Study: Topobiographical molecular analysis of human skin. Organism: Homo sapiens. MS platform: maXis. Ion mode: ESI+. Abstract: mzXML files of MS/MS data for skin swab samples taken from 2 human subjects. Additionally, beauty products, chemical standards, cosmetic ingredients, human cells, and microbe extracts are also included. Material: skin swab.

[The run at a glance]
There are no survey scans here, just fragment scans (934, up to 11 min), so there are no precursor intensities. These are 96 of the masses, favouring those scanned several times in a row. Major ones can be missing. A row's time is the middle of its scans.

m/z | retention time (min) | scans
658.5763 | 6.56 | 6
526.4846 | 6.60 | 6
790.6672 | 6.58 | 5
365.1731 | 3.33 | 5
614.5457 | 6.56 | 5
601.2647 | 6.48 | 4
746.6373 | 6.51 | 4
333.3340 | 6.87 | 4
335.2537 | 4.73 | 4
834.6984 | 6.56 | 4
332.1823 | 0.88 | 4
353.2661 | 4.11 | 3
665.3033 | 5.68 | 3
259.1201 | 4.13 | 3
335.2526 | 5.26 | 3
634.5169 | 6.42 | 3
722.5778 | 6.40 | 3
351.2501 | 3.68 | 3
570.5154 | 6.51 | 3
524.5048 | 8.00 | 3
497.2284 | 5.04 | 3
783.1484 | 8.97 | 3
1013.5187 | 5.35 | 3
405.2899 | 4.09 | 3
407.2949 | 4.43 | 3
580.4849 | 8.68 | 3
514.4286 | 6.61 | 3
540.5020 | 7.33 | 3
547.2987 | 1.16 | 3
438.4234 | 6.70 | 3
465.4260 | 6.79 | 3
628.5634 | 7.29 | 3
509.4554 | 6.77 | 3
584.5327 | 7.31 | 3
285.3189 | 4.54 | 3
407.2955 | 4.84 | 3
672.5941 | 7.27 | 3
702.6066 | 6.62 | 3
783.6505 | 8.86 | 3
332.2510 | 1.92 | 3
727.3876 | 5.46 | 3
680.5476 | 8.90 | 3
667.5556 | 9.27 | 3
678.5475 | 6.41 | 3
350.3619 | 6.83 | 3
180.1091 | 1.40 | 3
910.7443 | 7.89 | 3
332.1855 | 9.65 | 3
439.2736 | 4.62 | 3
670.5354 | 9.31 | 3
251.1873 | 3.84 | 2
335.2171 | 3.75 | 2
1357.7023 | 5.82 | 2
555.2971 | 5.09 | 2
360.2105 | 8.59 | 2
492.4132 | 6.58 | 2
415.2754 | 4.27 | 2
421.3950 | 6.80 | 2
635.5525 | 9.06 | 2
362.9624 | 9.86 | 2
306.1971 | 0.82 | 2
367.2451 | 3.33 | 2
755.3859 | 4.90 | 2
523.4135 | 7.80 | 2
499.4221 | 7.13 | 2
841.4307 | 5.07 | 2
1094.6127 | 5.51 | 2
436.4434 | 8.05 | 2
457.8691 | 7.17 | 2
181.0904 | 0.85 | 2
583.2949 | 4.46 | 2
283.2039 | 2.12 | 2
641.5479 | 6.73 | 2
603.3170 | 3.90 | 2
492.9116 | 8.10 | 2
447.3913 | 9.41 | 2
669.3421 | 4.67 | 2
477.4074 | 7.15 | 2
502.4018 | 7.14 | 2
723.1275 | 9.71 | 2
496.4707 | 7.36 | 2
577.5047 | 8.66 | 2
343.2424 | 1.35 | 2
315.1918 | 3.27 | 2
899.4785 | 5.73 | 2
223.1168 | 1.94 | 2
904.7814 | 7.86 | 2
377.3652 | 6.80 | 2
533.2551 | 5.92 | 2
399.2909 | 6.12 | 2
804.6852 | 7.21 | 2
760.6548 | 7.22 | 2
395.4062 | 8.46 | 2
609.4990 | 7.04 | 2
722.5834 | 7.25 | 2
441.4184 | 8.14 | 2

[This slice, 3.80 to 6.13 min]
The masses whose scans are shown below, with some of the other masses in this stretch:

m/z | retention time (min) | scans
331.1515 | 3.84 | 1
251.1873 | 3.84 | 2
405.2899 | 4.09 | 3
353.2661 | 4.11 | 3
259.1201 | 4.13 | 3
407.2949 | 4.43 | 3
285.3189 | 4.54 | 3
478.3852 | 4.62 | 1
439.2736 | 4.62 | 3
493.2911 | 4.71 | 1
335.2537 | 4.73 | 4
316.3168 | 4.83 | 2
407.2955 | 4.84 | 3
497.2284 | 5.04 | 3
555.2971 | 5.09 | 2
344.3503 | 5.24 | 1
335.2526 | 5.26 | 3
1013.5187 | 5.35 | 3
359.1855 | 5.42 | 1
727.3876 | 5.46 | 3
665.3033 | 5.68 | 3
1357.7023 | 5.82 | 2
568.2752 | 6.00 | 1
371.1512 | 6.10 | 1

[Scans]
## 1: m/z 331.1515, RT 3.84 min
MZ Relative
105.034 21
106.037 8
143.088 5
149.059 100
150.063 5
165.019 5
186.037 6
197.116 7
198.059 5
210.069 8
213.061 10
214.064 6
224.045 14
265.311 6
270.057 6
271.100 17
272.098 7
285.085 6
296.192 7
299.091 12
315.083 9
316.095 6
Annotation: Tentative composition C19H23O5+. This scan alone may not settle the call.

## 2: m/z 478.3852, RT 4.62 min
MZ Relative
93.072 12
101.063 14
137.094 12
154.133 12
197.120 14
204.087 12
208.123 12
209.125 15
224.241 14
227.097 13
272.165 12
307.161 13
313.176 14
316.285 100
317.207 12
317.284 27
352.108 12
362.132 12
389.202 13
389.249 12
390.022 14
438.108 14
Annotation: Tentative composition C29H52NO4+. This scan alone may not settle the call.

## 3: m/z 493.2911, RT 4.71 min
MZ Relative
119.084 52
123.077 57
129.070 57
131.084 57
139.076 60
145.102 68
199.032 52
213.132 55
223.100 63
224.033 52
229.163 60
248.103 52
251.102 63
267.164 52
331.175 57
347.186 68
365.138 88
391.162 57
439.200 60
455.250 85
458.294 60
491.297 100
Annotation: Tentative composition C24H43O10+. What was isolated is the M+2 isotope of that ion.

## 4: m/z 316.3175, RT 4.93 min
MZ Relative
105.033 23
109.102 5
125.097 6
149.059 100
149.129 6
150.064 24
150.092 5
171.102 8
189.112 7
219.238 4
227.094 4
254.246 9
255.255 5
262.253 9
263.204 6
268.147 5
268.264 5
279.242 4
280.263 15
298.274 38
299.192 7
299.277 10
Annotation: Tentative composition C19H42NO2+. This scan alone may not settle the call.

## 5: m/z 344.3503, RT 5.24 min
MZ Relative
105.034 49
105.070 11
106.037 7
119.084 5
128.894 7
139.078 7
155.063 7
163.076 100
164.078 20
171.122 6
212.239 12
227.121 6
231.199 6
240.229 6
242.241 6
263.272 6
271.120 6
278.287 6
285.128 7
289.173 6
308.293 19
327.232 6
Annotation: Tentative composition C21H46NO2+. This scan alone may not settle the call.

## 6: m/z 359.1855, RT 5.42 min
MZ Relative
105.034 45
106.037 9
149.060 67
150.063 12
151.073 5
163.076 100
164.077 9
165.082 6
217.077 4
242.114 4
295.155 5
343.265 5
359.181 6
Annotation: Tentative composition C21H27O5+. This scan alone may not settle the call.

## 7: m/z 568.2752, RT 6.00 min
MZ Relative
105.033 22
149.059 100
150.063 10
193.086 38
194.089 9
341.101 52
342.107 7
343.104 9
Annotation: Assigned ions: 193.086 C11H13O3+, 149.059 C9H9O2+, 105.033 C7H5O+. Tentative composition C28H42NO11+.

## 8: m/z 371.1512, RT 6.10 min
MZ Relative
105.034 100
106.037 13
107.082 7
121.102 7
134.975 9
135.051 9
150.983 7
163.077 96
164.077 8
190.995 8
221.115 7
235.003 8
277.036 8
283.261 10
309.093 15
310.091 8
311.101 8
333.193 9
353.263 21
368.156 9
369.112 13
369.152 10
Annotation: Tentative composition C21H23O6+. This scan alone may not settle the call.

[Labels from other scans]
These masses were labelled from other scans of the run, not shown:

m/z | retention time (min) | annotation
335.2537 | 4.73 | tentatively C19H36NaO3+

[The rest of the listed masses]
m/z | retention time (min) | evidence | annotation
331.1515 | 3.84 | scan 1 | tentatively C19H23O5+
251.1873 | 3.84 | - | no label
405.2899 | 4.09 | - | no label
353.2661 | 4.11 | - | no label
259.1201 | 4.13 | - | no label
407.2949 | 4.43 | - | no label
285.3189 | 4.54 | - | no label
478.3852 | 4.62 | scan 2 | tentatively C29H52NO4+
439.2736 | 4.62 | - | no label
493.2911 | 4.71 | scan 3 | perhaps an isotope peak of C24H43O10+
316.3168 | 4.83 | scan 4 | tentatively C19H42NO2+
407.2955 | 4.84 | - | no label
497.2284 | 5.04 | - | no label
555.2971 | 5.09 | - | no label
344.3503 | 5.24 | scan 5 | tentatively C21H46NO2+
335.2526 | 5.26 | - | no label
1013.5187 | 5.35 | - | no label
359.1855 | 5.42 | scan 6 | tentatively C21H27O5+
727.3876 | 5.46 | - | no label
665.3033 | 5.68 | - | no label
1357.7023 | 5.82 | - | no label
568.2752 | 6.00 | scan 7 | tentatively C28H42NO11+
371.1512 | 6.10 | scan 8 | tentatively C21H23O6+